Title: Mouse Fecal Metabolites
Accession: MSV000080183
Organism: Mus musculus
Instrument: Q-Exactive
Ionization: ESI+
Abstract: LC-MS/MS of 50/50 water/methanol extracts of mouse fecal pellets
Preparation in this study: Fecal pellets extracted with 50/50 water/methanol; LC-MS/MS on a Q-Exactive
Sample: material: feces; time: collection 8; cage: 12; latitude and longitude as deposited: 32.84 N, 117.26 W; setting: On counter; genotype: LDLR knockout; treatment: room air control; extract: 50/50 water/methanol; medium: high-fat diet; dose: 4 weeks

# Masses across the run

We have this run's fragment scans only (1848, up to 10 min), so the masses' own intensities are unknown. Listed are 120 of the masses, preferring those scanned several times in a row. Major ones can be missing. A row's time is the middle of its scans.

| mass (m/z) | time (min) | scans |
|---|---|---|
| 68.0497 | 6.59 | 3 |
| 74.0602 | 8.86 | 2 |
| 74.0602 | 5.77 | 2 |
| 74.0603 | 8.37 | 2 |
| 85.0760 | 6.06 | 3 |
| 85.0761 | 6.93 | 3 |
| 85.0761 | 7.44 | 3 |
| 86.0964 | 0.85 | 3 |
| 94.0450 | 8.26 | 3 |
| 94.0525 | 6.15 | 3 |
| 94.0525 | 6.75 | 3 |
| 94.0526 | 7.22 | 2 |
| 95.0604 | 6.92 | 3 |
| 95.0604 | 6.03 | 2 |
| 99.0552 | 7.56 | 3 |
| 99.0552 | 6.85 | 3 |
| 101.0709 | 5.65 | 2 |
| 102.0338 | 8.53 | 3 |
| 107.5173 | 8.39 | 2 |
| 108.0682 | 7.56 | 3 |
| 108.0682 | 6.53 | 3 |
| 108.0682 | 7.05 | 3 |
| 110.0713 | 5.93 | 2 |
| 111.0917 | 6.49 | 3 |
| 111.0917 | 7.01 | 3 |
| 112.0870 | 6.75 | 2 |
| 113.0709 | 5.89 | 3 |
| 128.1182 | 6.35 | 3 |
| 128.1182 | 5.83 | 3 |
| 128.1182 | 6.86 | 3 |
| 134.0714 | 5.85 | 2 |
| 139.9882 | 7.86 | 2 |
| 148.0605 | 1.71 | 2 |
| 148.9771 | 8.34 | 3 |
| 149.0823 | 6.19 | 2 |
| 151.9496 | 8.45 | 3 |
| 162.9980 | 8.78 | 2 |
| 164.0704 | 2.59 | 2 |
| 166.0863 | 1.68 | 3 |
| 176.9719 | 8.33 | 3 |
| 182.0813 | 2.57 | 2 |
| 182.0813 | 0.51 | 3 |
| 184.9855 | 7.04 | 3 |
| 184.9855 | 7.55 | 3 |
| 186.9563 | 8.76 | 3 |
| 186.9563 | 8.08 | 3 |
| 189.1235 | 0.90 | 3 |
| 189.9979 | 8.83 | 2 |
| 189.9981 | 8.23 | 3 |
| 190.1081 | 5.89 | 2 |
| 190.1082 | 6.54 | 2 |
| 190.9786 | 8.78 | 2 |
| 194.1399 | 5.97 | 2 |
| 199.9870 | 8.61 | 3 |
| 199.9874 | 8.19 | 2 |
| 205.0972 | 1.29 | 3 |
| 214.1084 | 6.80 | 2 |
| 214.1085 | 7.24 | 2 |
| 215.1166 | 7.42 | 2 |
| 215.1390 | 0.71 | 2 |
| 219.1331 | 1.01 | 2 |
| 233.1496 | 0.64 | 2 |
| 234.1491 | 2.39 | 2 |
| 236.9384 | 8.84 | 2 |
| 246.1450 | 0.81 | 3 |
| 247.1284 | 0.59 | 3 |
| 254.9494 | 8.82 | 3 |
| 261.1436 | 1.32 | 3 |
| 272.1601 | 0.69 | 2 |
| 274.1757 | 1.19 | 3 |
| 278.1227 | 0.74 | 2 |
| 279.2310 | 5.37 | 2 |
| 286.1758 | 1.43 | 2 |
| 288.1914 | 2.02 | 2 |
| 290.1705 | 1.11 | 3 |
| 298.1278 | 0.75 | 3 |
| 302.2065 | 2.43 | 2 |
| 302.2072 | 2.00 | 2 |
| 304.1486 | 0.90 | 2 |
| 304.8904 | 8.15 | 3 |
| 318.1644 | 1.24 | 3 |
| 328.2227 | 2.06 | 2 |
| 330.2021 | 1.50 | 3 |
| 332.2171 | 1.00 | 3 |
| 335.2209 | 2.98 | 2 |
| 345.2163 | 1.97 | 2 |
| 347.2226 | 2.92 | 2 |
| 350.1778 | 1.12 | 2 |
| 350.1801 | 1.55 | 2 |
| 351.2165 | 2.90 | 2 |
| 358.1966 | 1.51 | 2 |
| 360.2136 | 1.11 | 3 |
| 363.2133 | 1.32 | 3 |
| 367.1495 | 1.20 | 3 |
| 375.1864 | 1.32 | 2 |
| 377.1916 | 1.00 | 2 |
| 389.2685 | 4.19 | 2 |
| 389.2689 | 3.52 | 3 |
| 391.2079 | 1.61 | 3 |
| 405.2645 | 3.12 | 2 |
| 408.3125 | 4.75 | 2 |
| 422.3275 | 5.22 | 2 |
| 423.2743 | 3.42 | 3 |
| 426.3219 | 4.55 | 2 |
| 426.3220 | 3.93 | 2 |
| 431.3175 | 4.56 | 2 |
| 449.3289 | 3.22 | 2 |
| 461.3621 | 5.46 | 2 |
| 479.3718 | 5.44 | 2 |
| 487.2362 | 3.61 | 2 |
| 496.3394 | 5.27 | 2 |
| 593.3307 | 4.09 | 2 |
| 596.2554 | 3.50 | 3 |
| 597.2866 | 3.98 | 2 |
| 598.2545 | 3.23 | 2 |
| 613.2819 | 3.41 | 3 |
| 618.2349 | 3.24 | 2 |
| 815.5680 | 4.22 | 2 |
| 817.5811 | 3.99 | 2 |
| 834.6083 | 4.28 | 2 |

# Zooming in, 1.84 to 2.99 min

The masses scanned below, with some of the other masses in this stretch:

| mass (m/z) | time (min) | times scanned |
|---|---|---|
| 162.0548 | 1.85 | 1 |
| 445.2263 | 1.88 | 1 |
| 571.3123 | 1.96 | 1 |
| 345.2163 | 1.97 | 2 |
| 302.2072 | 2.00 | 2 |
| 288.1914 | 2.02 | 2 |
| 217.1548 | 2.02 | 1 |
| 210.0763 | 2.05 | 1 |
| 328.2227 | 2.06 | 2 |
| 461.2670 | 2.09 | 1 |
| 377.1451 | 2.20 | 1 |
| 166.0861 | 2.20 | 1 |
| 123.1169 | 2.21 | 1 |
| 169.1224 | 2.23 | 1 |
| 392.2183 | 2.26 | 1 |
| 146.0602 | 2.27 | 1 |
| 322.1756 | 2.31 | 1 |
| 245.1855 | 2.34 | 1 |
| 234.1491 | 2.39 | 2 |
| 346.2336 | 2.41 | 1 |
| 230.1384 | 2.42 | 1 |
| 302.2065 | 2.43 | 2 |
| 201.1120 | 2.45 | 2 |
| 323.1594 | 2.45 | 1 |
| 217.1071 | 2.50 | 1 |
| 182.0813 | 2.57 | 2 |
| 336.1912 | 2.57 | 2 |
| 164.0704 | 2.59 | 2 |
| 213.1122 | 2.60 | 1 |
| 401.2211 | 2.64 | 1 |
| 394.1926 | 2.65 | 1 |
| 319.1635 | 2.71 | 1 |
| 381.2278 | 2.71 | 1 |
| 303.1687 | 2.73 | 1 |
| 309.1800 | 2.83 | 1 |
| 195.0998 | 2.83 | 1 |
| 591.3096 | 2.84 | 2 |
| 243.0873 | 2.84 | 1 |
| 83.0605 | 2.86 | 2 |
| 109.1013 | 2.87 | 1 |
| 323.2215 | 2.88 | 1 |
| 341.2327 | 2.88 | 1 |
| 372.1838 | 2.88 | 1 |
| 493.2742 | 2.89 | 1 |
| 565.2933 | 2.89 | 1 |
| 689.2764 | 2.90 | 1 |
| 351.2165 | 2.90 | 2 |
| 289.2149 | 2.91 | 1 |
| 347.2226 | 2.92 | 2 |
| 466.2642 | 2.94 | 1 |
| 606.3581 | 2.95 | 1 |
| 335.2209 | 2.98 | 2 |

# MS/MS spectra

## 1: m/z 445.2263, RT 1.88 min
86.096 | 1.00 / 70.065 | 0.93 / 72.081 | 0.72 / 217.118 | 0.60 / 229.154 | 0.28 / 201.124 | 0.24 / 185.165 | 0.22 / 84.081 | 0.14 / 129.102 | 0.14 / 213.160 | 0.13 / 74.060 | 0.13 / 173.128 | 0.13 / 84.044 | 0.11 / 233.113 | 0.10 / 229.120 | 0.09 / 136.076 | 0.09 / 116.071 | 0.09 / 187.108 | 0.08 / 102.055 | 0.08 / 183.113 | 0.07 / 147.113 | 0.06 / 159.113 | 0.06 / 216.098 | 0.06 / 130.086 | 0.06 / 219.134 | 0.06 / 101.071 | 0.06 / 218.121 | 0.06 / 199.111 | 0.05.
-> Ion C19H33N4O8+, likely [M+H]+ of C19H32N4O8; structure open.
Peak formulas, by exact mass: 233.113 = C9H17N2O5+ | 229.154 = C11H21N2O3+ | 229.120 = C10H17N2O4+ | 219.134 = C9H19N2O4+ | 217.118 = C9H17N2O4+ | 216.098 = C8H14N3O4+ | 213.160 = C11H21N2O2+ | 201.124 = C9H17N2O3+ | 199.111 = C14H15O+ | 187.108 = C8H15N2O3+ | 185.165 = C10H21N2O+ | 183.113 = C9H15N2O2+ | 173.128 = C8H17N2O2+ | 159.113 = C7H15N2O2+ | 147.113 = C6H15N2O2+ | 136.076 = C8H10NO+ | 130.086 = C6H12NO2+ | 129.102 = C6H13N2O+ | 116.071 = C5H10NO2+ | 102.055 = C4H8NO2+ | 101.071 = C4H9N2O+ | 86.096 = C5H12N+ | 84.081 = C5H10N+ | 84.044 = C4H6NO+ | 74.060 = C3H8NO+ | 72.081 = C4H10N+ | 70.065 = C4H8N+

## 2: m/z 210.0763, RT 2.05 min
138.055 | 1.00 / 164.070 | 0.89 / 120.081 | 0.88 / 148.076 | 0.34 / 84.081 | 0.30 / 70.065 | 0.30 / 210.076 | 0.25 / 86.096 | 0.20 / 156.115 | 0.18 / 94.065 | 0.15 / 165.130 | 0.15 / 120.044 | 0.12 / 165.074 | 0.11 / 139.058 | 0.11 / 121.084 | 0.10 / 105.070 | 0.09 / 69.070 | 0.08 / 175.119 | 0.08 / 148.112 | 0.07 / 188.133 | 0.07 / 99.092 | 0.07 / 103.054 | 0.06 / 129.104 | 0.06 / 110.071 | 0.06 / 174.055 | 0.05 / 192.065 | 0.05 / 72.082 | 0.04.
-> Ion C10H12NO4+, likely [M+H]+ of C10H11NO4; structure open.
Peak formulas, by exact mass: 210.076 = C10H12NO4+ precursor | 192.065 = C10H10NO3+ | 174.055 = C10H8NO2+ | 164.070 = C9H10NO2+ | 148.076 = C9H10NO+ | 138.055 = C7H8NO2+ | 120.081 = C8H10N+ | 120.044 = C7H6NO+ | 105.070 = C8H9+ | 103.054 = C8H7+ | 94.065 = C6H8N+ | 70.065 = C4H8N+ | 69.070 = C5H9+
Candidates for C10H11NO4 [M+H]+, with the chance of each: 4-(2-hydroxypropanoylamino)benzoic acid, CC(O)C(=O)Nc1ccc(C(=O)O)cc1, p=0.45 | none of these, p=0.55

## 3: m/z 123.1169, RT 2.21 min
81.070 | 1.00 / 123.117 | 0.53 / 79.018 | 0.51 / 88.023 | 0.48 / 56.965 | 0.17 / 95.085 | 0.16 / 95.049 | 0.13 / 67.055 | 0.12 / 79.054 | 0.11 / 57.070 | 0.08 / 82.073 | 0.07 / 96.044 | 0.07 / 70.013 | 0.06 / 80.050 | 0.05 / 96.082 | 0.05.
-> Ion formula C9H15+; adduct and structure open.
Peak formulas, by exact mass: 123.117 = C9H15+ precursor | 95.085 = C7H11+ | 81.070 = C6H9+ | 79.054 = C6H7+ | 67.055 = C5H7+ | 57.070 = C4H9+

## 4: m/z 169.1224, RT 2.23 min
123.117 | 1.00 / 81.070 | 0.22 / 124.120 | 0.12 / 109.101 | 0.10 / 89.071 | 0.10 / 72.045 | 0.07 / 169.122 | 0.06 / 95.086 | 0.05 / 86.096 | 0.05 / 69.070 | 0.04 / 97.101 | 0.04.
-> Ion C10H17O2+, likely [M+H]+ of C10H16O2; structure open.
Peak formulas, by exact mass: 169.122 = C10H17O2+ precursor | 123.117 = C9H15+ | 109.101 = C8H13+ | 97.101 = C7H13+ | 95.086 = C7H11+ | 81.070 = C6H9+ | 69.070 = C5H9+
Candidates for C10H16O2 [M+H]+, with the chance of each: Geranic acid, CC(C)=CCCC(C)=CC(=O)O, p=0.11 | Chrysanthemic acid, CC(C)=CC1C(C(=O)O)C1(C)C, p=0.07 | CC1COC(=O)C2C(C)CCC12, p=0.06 | none of these, p=0.76

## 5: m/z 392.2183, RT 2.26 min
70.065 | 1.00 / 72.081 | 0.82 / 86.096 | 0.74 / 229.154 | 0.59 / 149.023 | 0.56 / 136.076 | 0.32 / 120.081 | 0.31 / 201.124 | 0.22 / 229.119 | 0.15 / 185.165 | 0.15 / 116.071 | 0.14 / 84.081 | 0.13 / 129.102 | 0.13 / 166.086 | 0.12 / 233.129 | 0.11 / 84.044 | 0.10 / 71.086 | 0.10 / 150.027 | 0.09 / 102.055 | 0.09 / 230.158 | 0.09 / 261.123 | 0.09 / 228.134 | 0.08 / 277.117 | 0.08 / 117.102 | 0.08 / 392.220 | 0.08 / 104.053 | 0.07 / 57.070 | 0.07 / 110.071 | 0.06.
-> [M+H]+ of C20H29N3O5; a weak lead is Tyr-Pro-Ile, CCC(C)C(NC(=O)C1CCCN1C(=O)C(N)Cc1ccc(O)cc1)C(=O)O or something close to it.
Peak formulas, by exact mass: 392.220 = C20H30N3O5+ precursor | 277.117 = C14H17N2O4+ | 261.123 = C14H17N2O3+ | 233.129 = C13H17N2O2+ | 229.154 = C11H21N2O3+ | 229.119 = C10H17N2O4+ | 228.134 = C10H18N3O3+ | 201.124 = C9H17N2O3+ | 185.165 = C10H21N2O+ | 166.086 = C9H12NO2+ | 149.023 = C8H5O3+ | 136.076 = C8H10NO+ | 129.102 = C6H13N2O+ | 120.081 = C8H10N+ | 117.102 = C5H13N2O+ | 116.071 = C5H10NO2+ | 110.071 = C5H8N3+ | 102.055 = C4H8NO2+ | 86.096 = C5H12N+ | 84.081 = C5H10N+ | 84.044 = C4H6NO+ | 72.081 = C4H10N+ | 71.086 = C5H11+ | 70.065 = C4H8N+ | 57.070 = C4H9+

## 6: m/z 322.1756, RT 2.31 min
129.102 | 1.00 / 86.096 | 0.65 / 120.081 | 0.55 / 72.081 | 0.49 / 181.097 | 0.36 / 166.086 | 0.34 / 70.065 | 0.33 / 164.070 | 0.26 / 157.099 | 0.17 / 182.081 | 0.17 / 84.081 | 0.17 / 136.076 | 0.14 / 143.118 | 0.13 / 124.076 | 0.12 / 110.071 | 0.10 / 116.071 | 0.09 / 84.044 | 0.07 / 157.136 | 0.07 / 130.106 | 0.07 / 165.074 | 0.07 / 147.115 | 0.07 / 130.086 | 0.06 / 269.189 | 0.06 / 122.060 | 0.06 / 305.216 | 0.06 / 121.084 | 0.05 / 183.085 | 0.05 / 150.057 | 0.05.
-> Ion C16H24N3O4+, likely [M+H]+ of C16H23N3O4; structure open.
Peak formulas, by exact mass: 182.081 = C9H12NO3+ | 181.097 = C9H13N2O2+ | 166.086 = C9H12NO2+ | 164.070 = C9H10NO2+ | 143.118 = C7H15N2O+ | 136.076 = C8H10NO+ | 130.086 = C6H12NO2+ | 129.102 = C6H13N2O+ | 124.076 = C7H10NO+ | 122.060 = C7H8NO+ | 120.081 = C8H10N+ | 116.071 = C5H10NO2+ | 110.071 = C5H8N3+ | 86.096 = C5H12N+ | 84.081 = C5H10N+ | 84.044 = C4H6NO+ | 72.081 = C4H10N+ | 70.065 = C4H8N+

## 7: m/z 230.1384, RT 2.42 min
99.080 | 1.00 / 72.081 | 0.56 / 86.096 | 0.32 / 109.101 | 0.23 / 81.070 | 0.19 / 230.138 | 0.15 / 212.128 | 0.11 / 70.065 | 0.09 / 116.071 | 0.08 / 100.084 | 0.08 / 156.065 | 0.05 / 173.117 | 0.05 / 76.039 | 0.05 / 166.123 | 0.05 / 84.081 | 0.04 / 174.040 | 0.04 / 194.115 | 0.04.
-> Ion C11H20NO4+, likely [M+H]+ of C11H19NO4; structure open. Likely class: Carboxylic acids and derivatives.
Peak formulas, by exact mass: 230.138 = C11H20NO4+ precursor | 212.128 = C11H18NO3+ | 173.117 = C9H17O3+ | 166.123 = C10H16NO+ | 156.065 = C7H10NO3+ | 116.071 = C5H10NO2+ | 109.101 = C8H13+ | 99.080 = C6H11O+ | 86.096 = C5H12N+ | 84.081 = C5H10N+ | 81.070 = C6H9+ | 76.039 = C2H6NO2+ | 72.081 = C4H10N+ | 70.065 = C4H8N+

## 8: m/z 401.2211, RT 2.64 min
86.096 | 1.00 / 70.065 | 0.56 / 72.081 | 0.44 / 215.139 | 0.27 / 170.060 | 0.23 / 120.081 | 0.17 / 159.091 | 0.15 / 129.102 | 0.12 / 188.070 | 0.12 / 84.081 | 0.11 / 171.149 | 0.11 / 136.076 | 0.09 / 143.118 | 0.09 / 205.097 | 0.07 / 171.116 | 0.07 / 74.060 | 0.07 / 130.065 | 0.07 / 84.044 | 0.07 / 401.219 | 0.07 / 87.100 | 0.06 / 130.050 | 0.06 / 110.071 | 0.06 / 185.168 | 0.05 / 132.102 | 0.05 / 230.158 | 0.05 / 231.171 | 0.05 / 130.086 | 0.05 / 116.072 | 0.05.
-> [M+H]+ of C21H28N4O4; a weak lead is CC(C)C(NC(=O)C1CCCN1C(=O)C(N)Cc1c[nH]c2ccccc12)C(=O)O or something close to it.
Peak formulas, by exact mass: 401.219 = C21H29N4O4+ precursor | 231.171 = C11H23N2O3+ | 215.139 = C10H19N2O3+ | 205.097 = C11H13N2O2+ | 188.070 = C11H10NO2+ | 171.149 = C9H19N2O+ | 170.060 = C11H8NO+ | 159.091 = C10H11N2+ | 143.118 = C7H15N2O+ | 136.076 = C8H10NO+ | 132.102 = C6H14NO2+ | 130.086 = C6H12NO2+ | 130.065 = C9H8N+ | 130.050 = C5H8NO3+ | 129.102 = C6H13N2O+ | 120.081 = C8H10N+ | 110.071 = C5H8N3+ | 86.096 = C5H12N+ | 84.081 = C5H10N+ | 84.044 = C4H6NO+ | 74.060 = C3H8NO+ | 72.081 = C4H10N+ | 70.065 = C4H8N+
Candidates for C21H28N4O4 [M+H]+, with the chance of each: CC(C)C(NC(=O)C1CCCN1C(=O)C(N)Cc1c[nH]c2ccccc12)C(=O)O, p=0.43 | CC(C)C(NC(=O)C(N)Cc1c[nH]c2ccccc12)C(=O)N1CCCC1C(=O)O, p=0.03 | none of these, p=0.54

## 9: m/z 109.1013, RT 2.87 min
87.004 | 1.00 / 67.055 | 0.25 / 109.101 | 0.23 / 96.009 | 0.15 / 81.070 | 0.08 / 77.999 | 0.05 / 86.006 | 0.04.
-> Ion formula C8H13+; adduct and structure open. This scan alone may not settle the call. Much of the strong signal is not assigned to this ion.

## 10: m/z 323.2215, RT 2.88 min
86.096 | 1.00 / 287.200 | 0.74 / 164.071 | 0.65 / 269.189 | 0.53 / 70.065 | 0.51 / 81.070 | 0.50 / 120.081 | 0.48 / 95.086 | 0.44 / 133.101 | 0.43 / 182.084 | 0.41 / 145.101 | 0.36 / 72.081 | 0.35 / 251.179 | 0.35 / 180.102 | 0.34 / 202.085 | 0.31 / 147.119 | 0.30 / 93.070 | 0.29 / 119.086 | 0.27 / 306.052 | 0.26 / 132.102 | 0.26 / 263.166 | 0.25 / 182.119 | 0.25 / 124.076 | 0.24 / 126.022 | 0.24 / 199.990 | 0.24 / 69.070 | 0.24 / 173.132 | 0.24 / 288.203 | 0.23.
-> Losses from the precursor: 2 H2O to 287.200, 3 H2O to 269.189. By mass alone: 173.132 C13H17+, 145.101 C11H13+, 133.101 C10H13+, 120.081 C8H10N+, 119.086 C9H11+, 95.086 C7H11+, 93.070 C7H9+, 86.096 C5H12N+, 81.070 C6H9+, 72.081 C4H10N+, 70.065 C4H8N+, 69.070 C5H9+.

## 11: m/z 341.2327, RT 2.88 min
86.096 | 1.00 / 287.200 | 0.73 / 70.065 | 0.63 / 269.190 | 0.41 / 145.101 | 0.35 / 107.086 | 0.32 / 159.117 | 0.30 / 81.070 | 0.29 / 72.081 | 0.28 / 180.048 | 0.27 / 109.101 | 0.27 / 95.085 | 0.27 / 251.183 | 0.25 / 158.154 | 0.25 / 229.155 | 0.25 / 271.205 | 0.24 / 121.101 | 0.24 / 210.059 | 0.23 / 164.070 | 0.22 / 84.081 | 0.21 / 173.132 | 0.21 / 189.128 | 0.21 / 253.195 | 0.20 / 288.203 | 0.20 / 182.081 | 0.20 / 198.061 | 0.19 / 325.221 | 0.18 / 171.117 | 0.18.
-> Losses from the precursor: 3 H2O to 287.200. By mass alone: 121.101 C9H13+, 109.101 C8H13+, 107.086 C8H11+, 95.085 C7H11+, 86.096 C5H12N+, 84.081 C5H10N+, 81.070 C6H9+, 72.081 C4H10N+, 70.065 C4H8N+.

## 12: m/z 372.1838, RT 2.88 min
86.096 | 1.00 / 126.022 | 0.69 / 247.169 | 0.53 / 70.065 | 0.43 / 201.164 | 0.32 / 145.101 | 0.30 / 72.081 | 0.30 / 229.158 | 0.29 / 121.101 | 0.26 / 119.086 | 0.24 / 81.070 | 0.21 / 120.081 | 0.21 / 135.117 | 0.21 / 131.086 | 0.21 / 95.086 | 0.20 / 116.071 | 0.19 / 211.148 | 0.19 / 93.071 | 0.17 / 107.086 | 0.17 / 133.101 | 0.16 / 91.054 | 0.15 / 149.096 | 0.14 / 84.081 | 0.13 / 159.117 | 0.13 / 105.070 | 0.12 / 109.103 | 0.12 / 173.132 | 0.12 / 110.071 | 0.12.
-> Tentatively the lipid FA 16:4;O amide of taurine (C18H29NO5S, [M+H]+).
Peak formulas, by exact mass: 247.169 = C16H23O2+ | 229.158 = C16H21O+ | 211.148 = C16H19+ | 201.164 = C15H21+ | 173.132 = C13H17+ | 159.117 = C12H15+ | 149.096 = C10H13O+ | 145.101 = C11H13+ | 135.117 = C10H15+ | 133.101 = C10H13+ | 131.086 = C10H11+ | 126.022 = C2H8NO3S+ | 121.101 = C9H13+ | 120.081 = C8H10N+ | 119.086 = C9H11+ | 116.071 = C5H10NO2+ | 107.086 = C8H11+ | 105.070 = C8H9+ | 95.086 = C7H11+ | 93.071 = C7H9+ | 91.054 = C7H7+ | 86.096 = C5H12N+ | 84.081 = C5H10N+ | 81.070 = C6H9+ | 72.081 = C4H10N+ | 70.065 = C4H8N+

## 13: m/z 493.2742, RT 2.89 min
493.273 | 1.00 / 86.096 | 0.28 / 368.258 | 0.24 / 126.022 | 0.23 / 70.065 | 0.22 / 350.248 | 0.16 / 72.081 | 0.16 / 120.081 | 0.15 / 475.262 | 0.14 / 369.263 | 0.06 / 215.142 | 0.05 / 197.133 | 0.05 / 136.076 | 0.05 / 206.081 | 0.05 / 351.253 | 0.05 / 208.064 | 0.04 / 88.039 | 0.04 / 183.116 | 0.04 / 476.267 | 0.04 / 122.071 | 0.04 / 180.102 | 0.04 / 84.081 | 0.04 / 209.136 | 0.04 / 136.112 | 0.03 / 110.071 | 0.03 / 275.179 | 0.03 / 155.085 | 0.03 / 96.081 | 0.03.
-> Losses from the precursor: H2O to 475.262. By mass alone: 155.085 C12H11+, 136.112 C9H14N+, 120.081 C8H10N+, 96.081 C6H10N+, 88.039 C3H6NO2+, 86.096 C5H12N+, 84.081 C5H10N+, 72.081 C4H10N+, 70.065 C4H8N+. Formula candidates: C26H41N2O5S+, score 0.38.

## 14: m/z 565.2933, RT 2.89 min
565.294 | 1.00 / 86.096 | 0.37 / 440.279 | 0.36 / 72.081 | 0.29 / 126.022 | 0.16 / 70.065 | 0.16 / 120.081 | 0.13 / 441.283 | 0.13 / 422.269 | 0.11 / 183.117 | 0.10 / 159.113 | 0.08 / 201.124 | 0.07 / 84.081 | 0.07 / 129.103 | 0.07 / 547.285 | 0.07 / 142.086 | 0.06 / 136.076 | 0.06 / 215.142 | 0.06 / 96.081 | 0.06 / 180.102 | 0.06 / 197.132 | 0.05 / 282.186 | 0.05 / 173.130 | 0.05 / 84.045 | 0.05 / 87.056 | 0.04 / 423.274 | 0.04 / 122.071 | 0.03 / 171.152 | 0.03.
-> Losses from the precursor: H2O to 547.285. By mass alone: 136.076 C8H10NO+, 129.103 C6H13N2O+, 120.081 C8H10N+, 96.081 C6H10N+, 87.056 C3H7N2O+, 86.096 C5H12N+, 84.081 C5H10N+, 84.045 C4H6NO+, 72.081 C4H10N+, 70.065 C4H8N+. Formula candidates: C29H45N2O7S+, score 0.24.

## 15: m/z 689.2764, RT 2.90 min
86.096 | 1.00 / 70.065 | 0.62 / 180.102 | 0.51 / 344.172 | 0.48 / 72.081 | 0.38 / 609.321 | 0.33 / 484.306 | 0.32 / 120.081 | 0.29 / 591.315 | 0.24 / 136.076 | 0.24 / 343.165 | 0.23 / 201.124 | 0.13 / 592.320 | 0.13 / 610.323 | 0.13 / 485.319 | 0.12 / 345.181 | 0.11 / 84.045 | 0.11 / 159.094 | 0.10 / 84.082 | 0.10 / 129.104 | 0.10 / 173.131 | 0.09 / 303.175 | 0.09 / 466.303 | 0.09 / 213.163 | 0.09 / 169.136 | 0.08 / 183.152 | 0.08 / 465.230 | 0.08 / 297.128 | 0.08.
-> Losses from the precursor: SO3 to 609.321. By mass alone: 120.081 C8H10N+, 86.096 C5H12N+, 84.082 C5H10N+, 84.045 C4H6NO+, 72.081 C4H10N+, 70.065 C4H8N+.

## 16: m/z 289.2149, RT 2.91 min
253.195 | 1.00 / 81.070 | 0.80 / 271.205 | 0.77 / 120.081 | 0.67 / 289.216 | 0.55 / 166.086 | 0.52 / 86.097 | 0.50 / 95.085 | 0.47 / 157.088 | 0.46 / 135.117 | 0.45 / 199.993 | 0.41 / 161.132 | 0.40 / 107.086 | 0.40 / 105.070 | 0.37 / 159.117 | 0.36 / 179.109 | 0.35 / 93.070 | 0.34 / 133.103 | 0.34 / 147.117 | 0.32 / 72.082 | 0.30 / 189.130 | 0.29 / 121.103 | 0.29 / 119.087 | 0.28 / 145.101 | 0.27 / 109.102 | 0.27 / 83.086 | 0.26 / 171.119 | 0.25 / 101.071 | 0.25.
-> Losses from the precursor: H2O to 271.205, 2 H2O to 253.195. By mass alone: 161.132 C12H17+, 159.117 C12H15+, 147.117 C11H15+, 145.101 C11H13+, 135.117 C10H15+, 107.086 C8H11+, 105.070 C8H9+, 95.085 C7H11+, 93.070 C7H9+, 86.097 C5H12N+, 83.086 C6H11+, 81.070 C6H9+, 72.082 C4H10N+.

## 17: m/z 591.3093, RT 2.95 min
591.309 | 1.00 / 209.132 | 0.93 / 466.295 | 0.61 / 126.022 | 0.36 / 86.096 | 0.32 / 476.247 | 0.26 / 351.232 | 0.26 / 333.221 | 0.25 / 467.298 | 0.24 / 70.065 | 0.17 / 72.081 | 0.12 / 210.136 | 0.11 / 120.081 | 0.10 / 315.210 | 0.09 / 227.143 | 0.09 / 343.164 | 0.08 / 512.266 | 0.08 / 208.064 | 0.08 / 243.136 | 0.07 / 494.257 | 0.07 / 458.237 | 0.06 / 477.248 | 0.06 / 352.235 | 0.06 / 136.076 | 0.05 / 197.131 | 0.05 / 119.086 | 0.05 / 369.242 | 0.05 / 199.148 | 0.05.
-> Ion formula C31H47N2O7S+; adduct and structure open. Likely class: Steroids and steroid derivatives.
Peak formulas, by exact mass: 591.309 = C31H47N2O7S+ precursor | 494.257 = C26H40NO6S+ | 476.247 = C26H38NO5S+ | 466.295 = C29H40NO4+ | 458.237 = C26H36NO4S+ | 343.164 = C19H23N2O4+ | 243.136 = C16H19O2+ | 227.143 = C16H19O+ | 208.064 = C7H14NO4S+ | 199.148 = C15H19+ | 197.131 = C15H17+ | 136.076 = C8H10NO+ | 126.022 = C2H8NO3S+ | 120.081 = C8H10N+ | 119.086 = C9H11+ | 86.096 = C5H12N+ | 72.081 = C4H10N+ | 70.065 = C4H8N+

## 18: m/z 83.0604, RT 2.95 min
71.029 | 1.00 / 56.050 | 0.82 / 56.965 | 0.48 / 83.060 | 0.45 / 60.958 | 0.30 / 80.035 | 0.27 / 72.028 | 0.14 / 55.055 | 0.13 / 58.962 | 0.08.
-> Ion formula C4H7N2+; adduct and structure open. This scan alone may not settle the call. Much of the strong signal is not assigned to this ion.

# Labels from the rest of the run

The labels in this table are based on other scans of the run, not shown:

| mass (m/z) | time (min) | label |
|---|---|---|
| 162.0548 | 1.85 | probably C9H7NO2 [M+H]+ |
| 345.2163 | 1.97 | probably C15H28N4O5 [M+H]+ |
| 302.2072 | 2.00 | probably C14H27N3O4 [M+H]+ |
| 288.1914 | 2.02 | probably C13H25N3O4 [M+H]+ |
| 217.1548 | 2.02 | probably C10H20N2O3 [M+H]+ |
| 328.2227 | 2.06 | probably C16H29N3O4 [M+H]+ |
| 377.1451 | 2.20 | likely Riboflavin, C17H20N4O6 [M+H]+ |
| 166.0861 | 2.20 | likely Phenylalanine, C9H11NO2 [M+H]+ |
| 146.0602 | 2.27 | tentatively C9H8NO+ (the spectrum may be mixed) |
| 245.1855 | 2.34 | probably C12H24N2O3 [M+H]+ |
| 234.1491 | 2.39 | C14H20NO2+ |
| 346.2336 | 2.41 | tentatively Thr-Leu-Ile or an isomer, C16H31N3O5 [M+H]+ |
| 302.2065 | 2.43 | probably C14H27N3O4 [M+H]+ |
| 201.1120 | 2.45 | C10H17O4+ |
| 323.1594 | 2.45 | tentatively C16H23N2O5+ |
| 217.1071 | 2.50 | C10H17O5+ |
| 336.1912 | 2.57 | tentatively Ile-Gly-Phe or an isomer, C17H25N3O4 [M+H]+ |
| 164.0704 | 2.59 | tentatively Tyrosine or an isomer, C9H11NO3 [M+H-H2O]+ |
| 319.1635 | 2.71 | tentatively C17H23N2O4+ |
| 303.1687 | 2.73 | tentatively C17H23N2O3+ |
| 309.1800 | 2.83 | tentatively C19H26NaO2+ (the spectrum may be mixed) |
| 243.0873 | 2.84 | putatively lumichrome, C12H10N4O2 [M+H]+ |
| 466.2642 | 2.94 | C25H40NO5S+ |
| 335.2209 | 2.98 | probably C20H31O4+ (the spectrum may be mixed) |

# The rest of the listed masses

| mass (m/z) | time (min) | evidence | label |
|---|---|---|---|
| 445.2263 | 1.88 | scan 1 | probably C19H32N4O8 [M+H]+ |
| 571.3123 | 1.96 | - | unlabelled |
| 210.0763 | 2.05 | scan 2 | probably C10H11NO4 [M+H]+ |
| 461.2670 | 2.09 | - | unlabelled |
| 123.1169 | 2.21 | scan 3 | C9H15+ |
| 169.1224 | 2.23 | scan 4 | probably C10H16O2 [M+H]+ |
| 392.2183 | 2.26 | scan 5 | tentatively Tyr-Pro-Ile or an isomer, C20H29N3O5 [M+H]+ |
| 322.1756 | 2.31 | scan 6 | probably C16H23N3O4 [M+H]+ |
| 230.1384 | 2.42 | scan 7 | probably C11H19NO4 [M+H]+ |
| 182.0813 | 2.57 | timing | probably [M+H]+ of the molecule that gives 164.0704 (tentatively Tyrosine or an isomer) |
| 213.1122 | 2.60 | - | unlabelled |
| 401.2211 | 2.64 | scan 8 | tentatively CC(C)C(NC(=O)C1CCCN1C(=O)C(N)Cc1c[nH]c2ccccc12)C(=O)O or an isomer, C21H28N4O4 [M+H]+ |
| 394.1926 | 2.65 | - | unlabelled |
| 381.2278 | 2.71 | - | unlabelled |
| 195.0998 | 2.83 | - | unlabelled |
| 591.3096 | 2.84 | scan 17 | C31H47N2O7S+ |
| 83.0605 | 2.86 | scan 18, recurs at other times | probably C4H7N2+ (the spectrum may be mixed) (perhaps background, or a peak's tail) |
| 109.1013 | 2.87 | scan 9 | probably C8H13+ (the spectrum may be mixed) |
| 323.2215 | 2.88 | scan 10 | unlabelled |
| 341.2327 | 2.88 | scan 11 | unlabelled |
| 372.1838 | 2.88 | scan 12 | tentatively FA 16:4;O amide of taurine, C18H29NO5S [M+H]+ |
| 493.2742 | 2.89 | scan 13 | unlabelled |
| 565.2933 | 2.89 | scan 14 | unlabelled |
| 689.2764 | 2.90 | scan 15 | unlabelled |
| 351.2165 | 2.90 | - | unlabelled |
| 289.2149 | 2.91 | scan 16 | unlabelled |
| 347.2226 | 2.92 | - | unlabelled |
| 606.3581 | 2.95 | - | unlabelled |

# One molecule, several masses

- At 2.59 min, 2 masses probably come from one molecule, tentatively Tyrosine or an isomer (C9H11NO3): 164.0704 [M+H-H2O]+ and 182.0813 [M+H]+.